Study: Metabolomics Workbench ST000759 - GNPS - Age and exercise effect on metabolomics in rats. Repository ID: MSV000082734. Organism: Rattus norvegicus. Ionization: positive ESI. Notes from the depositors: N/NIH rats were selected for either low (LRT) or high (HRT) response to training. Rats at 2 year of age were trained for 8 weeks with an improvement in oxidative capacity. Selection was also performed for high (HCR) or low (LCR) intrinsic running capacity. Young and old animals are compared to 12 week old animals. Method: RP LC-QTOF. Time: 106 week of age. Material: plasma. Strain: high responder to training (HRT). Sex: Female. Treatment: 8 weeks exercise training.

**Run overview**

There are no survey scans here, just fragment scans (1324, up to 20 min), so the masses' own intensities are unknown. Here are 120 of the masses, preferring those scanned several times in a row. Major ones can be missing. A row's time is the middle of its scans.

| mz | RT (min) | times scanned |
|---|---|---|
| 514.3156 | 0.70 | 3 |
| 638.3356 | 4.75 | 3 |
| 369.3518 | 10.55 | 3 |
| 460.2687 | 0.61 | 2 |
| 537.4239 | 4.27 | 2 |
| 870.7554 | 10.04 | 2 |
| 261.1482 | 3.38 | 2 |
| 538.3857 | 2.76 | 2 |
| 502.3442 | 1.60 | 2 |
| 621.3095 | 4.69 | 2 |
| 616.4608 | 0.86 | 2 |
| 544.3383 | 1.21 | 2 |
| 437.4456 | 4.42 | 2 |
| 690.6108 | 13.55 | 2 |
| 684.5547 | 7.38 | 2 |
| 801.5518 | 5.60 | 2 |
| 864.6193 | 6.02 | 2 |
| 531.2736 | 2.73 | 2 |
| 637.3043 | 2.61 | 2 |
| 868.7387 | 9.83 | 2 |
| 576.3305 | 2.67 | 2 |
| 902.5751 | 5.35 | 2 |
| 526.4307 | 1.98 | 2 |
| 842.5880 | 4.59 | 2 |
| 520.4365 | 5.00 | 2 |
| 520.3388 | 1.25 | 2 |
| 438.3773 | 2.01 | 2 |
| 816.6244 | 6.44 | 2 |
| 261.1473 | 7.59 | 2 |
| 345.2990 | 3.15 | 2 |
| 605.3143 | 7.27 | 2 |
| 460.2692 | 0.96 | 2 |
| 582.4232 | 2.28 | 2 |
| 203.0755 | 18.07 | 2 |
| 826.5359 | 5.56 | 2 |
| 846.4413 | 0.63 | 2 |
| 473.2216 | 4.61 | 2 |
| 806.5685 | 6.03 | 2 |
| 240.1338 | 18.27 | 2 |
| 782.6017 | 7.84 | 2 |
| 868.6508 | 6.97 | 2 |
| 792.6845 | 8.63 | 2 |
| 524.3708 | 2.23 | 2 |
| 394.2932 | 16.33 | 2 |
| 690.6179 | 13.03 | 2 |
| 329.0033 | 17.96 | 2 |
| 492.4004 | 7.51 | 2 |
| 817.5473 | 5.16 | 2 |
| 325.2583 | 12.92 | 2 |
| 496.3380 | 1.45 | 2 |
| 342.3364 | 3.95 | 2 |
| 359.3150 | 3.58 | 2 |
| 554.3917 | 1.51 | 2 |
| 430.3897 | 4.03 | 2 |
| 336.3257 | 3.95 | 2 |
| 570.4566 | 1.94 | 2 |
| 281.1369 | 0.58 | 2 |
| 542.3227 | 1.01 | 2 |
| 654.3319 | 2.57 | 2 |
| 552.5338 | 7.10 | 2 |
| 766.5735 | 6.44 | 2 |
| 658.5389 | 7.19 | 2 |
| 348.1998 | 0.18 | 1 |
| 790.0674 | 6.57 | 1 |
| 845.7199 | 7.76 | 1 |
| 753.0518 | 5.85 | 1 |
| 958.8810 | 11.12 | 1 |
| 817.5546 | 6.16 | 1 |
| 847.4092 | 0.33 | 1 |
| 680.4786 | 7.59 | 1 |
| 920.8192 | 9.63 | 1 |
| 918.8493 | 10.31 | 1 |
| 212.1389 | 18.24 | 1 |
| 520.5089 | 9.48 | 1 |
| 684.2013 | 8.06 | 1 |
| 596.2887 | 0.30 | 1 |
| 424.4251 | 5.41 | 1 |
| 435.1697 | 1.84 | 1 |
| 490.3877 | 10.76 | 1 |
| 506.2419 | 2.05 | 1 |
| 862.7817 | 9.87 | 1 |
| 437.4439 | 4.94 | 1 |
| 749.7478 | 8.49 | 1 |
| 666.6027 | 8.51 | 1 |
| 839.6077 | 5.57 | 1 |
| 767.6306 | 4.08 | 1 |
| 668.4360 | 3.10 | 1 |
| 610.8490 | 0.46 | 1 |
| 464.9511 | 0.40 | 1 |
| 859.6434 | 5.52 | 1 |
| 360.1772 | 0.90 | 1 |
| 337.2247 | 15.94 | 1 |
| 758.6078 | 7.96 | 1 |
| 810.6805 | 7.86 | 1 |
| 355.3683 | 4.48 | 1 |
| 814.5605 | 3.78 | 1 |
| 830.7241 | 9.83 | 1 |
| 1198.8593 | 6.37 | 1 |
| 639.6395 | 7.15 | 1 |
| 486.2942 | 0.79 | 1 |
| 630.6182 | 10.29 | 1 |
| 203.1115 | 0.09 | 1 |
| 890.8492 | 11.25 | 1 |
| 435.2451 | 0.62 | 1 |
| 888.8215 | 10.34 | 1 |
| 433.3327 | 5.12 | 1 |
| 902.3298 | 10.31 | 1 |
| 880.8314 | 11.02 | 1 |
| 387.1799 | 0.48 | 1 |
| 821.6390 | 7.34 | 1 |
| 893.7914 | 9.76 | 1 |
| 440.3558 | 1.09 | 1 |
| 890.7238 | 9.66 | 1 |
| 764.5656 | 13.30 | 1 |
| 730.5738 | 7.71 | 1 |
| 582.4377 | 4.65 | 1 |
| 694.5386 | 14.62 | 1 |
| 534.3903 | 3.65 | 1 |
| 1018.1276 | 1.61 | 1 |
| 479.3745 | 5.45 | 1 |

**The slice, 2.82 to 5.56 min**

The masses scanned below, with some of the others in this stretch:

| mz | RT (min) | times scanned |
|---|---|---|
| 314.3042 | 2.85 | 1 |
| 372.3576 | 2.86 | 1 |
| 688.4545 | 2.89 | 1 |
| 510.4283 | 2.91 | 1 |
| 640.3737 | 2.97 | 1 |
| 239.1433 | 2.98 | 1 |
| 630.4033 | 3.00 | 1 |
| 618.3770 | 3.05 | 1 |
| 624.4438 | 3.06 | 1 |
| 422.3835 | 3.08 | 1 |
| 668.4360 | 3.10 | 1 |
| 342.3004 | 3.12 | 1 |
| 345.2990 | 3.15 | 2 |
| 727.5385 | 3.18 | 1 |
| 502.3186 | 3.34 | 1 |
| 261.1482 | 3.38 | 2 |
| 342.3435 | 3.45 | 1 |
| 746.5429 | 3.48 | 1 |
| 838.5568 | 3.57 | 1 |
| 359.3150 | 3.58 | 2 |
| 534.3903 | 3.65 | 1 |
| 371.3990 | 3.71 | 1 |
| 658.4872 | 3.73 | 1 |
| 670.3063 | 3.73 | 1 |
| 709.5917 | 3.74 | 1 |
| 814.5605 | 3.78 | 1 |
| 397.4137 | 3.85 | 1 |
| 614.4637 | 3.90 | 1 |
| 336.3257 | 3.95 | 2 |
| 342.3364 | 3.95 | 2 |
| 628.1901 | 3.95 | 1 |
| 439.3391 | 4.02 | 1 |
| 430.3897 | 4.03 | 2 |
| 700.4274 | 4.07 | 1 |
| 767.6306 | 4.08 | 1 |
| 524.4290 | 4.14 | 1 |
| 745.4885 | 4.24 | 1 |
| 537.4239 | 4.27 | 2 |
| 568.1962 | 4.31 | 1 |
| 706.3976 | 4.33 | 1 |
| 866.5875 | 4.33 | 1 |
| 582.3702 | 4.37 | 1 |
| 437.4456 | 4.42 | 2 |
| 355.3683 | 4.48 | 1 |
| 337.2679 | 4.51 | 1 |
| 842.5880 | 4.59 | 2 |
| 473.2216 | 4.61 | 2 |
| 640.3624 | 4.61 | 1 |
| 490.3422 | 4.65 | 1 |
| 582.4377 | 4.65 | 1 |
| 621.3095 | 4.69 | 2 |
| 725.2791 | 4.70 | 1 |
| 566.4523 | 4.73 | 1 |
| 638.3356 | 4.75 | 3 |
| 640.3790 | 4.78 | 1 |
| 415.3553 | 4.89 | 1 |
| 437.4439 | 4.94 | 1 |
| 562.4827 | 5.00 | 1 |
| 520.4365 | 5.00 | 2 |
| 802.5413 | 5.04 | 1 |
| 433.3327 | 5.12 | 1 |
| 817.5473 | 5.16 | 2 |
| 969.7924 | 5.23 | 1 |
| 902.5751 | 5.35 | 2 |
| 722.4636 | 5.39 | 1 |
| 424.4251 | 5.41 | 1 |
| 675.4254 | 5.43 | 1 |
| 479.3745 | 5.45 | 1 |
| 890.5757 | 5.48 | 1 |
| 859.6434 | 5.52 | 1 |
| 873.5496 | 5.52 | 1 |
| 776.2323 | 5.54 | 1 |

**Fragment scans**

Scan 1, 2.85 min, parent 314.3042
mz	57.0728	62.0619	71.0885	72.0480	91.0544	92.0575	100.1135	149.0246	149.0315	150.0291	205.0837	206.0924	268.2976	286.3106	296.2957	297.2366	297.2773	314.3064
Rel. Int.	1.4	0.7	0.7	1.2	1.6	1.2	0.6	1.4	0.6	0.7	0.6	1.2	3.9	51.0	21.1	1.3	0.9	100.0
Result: Ion C19H40NO2+, likely [M+H]+ of C19H39NO2; structure open. Confidence 0.82.
Peak assignments:
314.3064: precursor
296.2957: C19H38NO+ (loss of H2O)
286.3106: C18H40NO+ (loss of CO)

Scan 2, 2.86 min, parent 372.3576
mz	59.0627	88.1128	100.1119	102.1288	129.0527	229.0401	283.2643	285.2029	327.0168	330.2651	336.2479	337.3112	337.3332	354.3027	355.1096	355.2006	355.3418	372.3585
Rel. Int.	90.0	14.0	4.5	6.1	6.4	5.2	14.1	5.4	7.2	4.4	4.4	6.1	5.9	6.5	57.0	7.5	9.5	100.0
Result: By mass alone: 102.1288 C6H16N+, 100.1119 C6H14N+, 88.1128 C5H14N+.

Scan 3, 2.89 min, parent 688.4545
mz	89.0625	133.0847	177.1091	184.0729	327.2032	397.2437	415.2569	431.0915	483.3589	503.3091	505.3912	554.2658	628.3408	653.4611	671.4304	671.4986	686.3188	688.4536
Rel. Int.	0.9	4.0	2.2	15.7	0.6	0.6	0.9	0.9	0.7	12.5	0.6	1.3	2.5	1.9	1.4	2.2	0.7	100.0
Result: Best ion formula, uncertain: C36H67NO9P+. This scan alone may not settle the call.

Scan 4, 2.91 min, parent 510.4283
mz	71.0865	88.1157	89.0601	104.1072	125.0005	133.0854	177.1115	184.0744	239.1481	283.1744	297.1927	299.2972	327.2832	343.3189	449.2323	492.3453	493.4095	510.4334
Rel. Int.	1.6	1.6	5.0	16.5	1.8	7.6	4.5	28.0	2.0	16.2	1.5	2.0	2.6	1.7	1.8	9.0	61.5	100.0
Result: By mass alone: 104.1072 C5H14NO+, 89.0601 C4H9O2+.

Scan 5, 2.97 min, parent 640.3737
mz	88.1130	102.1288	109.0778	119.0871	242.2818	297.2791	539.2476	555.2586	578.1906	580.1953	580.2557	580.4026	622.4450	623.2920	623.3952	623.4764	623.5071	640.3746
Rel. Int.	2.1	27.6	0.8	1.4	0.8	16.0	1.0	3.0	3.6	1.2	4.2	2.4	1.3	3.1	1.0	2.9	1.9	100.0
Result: By mass alone: 102.1288 C6H16N+, 88.1130 C5H14N+.

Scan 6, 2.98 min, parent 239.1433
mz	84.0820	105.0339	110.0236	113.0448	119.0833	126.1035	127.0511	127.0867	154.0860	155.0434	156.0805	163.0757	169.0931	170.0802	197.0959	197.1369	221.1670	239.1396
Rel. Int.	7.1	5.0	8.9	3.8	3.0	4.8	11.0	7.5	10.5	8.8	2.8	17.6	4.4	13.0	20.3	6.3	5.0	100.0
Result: Precursor loses C3H6 to 197.0959.

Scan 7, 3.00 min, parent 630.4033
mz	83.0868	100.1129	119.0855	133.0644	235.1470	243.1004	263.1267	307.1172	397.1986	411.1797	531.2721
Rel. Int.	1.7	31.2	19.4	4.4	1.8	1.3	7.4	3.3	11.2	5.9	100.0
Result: By mass alone: 119.0855 C9H11+, 100.1129 C6H14N+.

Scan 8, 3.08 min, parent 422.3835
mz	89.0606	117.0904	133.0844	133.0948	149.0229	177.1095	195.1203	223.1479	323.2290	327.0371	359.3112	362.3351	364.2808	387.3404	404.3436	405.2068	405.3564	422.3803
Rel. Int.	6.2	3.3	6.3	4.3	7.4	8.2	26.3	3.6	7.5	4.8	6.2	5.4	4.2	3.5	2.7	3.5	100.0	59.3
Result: Precursor loses NH3 to 405.3564. By mass alone: 89.0606 C4H9O2+.

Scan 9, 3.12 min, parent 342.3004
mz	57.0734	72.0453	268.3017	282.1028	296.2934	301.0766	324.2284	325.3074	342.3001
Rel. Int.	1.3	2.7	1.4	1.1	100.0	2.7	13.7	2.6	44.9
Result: Tentatively CCCCCCCCCCCCCCCN1CC(O)CC1C(=O)O or a related isomer (C20H39NO3, [M+H]+). Confidence 0.53.
Peak assignments:
342.3001: precursor
296.2934: C19H38NO+ (loss of CH2O2)

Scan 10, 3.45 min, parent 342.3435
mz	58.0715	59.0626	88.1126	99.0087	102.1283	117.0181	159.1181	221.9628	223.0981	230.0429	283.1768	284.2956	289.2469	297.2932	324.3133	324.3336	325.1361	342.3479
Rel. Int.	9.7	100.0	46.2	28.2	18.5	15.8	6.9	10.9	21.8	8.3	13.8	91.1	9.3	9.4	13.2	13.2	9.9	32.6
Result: Precursor loses H2O to 324.3336. By mass alone: 102.1283 C6H16N+, 99.0087 C4H3O3+, 88.1126 C5H14N+.

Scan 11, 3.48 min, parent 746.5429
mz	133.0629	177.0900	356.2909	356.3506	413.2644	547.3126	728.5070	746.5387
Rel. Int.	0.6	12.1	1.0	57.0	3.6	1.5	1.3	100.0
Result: Candidate ion formulas, none certain: C40H76NO11+, score 0.16.

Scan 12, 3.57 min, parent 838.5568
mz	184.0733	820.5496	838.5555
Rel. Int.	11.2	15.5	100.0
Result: Probably PC 38:6;O2, C46H80NO10P, as [M+H]+. Confidence 0.82.
Peak assignments:
838.5555: precursor
820.5496: C46H79NO9P+ (loss of H2O)
184.0733: C5H15NO4P+

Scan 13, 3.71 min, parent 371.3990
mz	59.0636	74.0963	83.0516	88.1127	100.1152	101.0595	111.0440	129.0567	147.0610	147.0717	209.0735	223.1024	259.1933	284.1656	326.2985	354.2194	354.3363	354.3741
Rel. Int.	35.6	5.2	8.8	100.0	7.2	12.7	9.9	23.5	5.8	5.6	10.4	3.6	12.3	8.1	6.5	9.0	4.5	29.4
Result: Precursor loses NH3 to 354.3741. By mass alone: 88.1127 C5H14N+, 74.0963 C4H12N+.

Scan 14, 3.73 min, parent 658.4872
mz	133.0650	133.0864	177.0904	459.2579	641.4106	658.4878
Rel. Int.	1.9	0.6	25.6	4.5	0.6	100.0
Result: Candidate ion formulas, none certain: C36H68NO9+, score 0.45.

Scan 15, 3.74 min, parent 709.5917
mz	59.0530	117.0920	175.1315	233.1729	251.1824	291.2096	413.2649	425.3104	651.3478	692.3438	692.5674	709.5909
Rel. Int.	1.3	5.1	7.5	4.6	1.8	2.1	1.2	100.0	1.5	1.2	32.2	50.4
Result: Precursor loses NH3 to 692.5674. By mass alone: 117.0920 C6H13O2+.

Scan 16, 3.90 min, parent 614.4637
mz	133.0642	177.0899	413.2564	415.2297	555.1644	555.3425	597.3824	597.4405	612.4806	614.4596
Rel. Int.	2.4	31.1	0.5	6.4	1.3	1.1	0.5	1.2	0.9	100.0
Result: Candidate ion formulas, none certain: C40H60N3O2+, score 0.16.

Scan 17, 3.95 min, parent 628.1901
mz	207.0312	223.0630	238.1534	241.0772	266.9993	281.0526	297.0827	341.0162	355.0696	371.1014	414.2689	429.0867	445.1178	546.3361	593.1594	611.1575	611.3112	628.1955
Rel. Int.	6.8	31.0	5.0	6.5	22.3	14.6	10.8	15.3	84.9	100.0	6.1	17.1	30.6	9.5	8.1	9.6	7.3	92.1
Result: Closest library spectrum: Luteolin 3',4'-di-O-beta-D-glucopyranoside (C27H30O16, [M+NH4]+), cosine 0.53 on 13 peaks; too weak to name it.

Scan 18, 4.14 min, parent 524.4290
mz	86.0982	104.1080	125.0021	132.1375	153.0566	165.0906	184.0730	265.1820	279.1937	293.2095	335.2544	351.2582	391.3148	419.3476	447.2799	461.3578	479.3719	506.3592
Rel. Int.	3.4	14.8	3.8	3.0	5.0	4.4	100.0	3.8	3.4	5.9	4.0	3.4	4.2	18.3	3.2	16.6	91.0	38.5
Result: Precursor loses C2H7N to 479.3719. By mass alone: 104.1080 C5H14NO+.

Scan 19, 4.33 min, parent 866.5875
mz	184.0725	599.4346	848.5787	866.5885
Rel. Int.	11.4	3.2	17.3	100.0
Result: Probably PC 40:6;O2, C48H84NO10P, as [M+H]+. Confidence 0.78.
Peak assignments:
866.5885: precursor
848.5787: C48H83NO9P+ (loss of H2O)
599.4346: C37H59O6+
184.0725: C5H15NO4P+

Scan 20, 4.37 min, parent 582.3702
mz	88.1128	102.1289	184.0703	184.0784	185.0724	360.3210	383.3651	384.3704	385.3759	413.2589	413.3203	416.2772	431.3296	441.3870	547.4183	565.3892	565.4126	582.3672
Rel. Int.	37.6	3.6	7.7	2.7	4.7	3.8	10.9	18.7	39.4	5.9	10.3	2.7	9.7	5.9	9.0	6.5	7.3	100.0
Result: By mass alone: 88.1128 C5H14N+.

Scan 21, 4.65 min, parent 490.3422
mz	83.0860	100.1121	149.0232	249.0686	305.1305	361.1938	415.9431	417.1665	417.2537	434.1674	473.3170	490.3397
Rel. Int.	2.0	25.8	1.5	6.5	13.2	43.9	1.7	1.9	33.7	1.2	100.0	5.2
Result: Best ion formula, uncertain: C29H49NO3P+. Confidence 0.64.
Peak assignments:
490.3397: precursor
473.3170: C29H46O3P+ (loss of NH3)
417.2537: C25H38O3P+ (loss of C4H11N)
361.1938: C21H30O3P+
305.1305: C17H22O3P+

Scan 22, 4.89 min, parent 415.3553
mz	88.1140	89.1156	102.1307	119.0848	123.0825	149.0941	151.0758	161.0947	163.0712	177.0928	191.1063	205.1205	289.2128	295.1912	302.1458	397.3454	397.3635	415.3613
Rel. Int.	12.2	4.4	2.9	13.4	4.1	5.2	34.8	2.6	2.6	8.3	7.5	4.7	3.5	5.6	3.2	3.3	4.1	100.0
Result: Best ion formula, uncertain: C28H47O2+. Confidence 0.61. Likely class: Prenol lipids.
Peak assignments:
415.3613: precursor
397.3454: C28H45O+ (loss of H2O)
191.1063: C12H15O2+
151.0758: C9H11O2+
119.0848: C9H11+
Candidates for C28H46O2 [M+H]+, with the chance of each:
CC(=CCCC1(C)CCc2cc(O)c(C)c(C)c2O1)CCCC(C)CCCC(C)C: 15%
CC(=CCCC(C)CCCC1(C)CCc2cc(O)c(C)c(C)c2O1)CCCC(C)C: 9%
CC(C)=CCCC(C)CCCC(C)CCCC1(C)CCc2cc(O)c(C)c(C)c2O1: 8%
CC(C)=CCCC(C)CCCC(C)CCCC1(C)CCc2c(C)c(O)cc(C)c2O1: 8%
CC(=CCCC1(C)CCc2c(C)c(O)cc(C)c2O1)CCCC(C)CCCC(C)C: 8%
not listed: 52%

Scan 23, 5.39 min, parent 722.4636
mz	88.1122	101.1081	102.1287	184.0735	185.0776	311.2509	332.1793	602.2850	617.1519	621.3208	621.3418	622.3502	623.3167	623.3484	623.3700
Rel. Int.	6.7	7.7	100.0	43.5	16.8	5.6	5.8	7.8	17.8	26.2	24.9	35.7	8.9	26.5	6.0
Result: By mass alone: 102.1287 C6H16N+, 101.1081 C5H13N2+, 88.1122 C5H14N+.

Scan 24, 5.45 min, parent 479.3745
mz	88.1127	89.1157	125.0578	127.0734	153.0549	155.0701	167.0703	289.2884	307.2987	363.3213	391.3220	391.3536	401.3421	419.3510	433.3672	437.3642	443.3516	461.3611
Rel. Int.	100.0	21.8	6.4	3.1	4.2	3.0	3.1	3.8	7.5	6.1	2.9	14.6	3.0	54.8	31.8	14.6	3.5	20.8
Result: Composition C29H51O5+; not identified further.

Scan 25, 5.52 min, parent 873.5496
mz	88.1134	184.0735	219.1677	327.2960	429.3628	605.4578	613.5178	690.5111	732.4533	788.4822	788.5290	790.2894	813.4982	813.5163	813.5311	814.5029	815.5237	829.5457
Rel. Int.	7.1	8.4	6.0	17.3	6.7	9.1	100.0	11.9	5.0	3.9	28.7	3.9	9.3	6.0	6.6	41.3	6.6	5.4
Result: Ion C46H82O13P+, likely [M+H]+ of C46H81O13P; structure open. Confidence 0.76. Likely class: Glycerophospholipids.
Peak assignments:
814.5029: C43H75O12P+•
813.5311: C44H78O11P+ (loss of C2H4O2)
613.5178: C40H69O4+
605.4578: C33H66O7P+

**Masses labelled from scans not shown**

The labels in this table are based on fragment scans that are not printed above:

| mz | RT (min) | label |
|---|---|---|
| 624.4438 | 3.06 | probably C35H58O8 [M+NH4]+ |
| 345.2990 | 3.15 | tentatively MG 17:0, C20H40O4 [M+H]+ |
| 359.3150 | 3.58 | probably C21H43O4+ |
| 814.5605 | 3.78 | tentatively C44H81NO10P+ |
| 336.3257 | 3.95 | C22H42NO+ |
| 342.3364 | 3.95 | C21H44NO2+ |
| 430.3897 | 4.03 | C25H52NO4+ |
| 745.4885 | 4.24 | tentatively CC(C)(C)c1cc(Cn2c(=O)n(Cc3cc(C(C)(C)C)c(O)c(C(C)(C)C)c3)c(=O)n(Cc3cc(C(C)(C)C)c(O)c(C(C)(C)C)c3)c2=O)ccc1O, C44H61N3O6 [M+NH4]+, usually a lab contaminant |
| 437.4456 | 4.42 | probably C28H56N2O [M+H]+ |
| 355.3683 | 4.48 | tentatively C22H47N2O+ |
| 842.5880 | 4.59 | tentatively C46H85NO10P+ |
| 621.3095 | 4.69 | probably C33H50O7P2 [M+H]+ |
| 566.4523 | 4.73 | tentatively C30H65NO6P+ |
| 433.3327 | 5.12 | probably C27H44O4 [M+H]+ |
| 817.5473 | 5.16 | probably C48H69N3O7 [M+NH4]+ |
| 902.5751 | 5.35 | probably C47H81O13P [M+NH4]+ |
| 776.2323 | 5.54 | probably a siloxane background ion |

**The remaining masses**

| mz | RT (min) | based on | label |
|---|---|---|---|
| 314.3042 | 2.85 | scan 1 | probably C19H39NO2 [M+H]+ |
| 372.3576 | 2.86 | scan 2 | unassigned |
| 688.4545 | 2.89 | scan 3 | tentatively C36H67NO9P+ |
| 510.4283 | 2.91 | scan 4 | unassigned |
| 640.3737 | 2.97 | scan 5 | unassigned |
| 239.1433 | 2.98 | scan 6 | unassigned |
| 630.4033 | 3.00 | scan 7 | unassigned |
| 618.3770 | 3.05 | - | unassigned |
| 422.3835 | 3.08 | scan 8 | unassigned |
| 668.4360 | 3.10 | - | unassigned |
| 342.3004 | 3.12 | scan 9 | tentatively CCCCCCCCCCCCCCCN1CC(O)CC1C(=O)O or an isomer, C20H39NO3 [M+H]+ |
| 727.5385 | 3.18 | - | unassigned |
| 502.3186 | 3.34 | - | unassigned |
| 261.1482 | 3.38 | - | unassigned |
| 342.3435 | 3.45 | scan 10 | unassigned |
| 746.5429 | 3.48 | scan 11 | unassigned |
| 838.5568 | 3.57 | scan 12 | likely PC 38:6;O2, C46H80NO10P [M+H]+ |
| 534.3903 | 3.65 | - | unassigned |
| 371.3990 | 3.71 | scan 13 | unassigned |
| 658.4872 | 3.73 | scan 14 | unassigned |
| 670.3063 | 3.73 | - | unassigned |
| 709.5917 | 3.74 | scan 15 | unassigned |
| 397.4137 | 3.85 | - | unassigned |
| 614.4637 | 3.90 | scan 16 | unassigned |
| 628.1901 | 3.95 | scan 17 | unassigned |
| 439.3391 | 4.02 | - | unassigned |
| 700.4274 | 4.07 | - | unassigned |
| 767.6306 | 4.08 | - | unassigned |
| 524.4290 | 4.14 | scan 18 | unassigned |
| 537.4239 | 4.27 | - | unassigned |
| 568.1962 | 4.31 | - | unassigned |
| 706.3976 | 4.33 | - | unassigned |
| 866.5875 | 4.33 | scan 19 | likely PC 40:6;O2, C48H84NO10P [M+H]+ |
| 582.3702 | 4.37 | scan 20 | unassigned |
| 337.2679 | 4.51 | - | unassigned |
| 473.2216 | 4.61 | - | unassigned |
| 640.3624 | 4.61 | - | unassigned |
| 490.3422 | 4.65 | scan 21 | tentatively C29H49NO3P+ |
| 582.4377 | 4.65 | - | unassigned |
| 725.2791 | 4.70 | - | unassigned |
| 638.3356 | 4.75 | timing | probably [M+NH4]+ of the molecule that gives 621.3095 (C33H50O7P2) |
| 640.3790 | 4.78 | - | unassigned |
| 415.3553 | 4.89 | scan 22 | tentatively C28H47O2+ |
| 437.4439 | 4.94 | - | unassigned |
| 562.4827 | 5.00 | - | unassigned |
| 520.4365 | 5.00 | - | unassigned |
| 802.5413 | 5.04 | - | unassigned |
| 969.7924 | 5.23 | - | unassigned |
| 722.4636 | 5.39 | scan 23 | unassigned |
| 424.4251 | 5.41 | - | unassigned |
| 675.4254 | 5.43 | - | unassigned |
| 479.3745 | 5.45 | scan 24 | probably C29H51O5+ |
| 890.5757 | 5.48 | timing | probably [M+NH4]+ of the molecule that gives 873.5496 (C46H81O13P) |
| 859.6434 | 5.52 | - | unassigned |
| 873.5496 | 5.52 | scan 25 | probably C46H81O13P [M+H]+ |

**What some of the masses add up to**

- At 4.69 min, 2 masses probably come from one molecule, C33H50O7P2: 621.3095 [M+H]+ and 638.3356 [M+NH4]+.
- At 5.52 min, 2 masses probably come from one molecule, C46H81O13P: 873.5496 [M+H]+ and 890.5757 [M+NH4]+.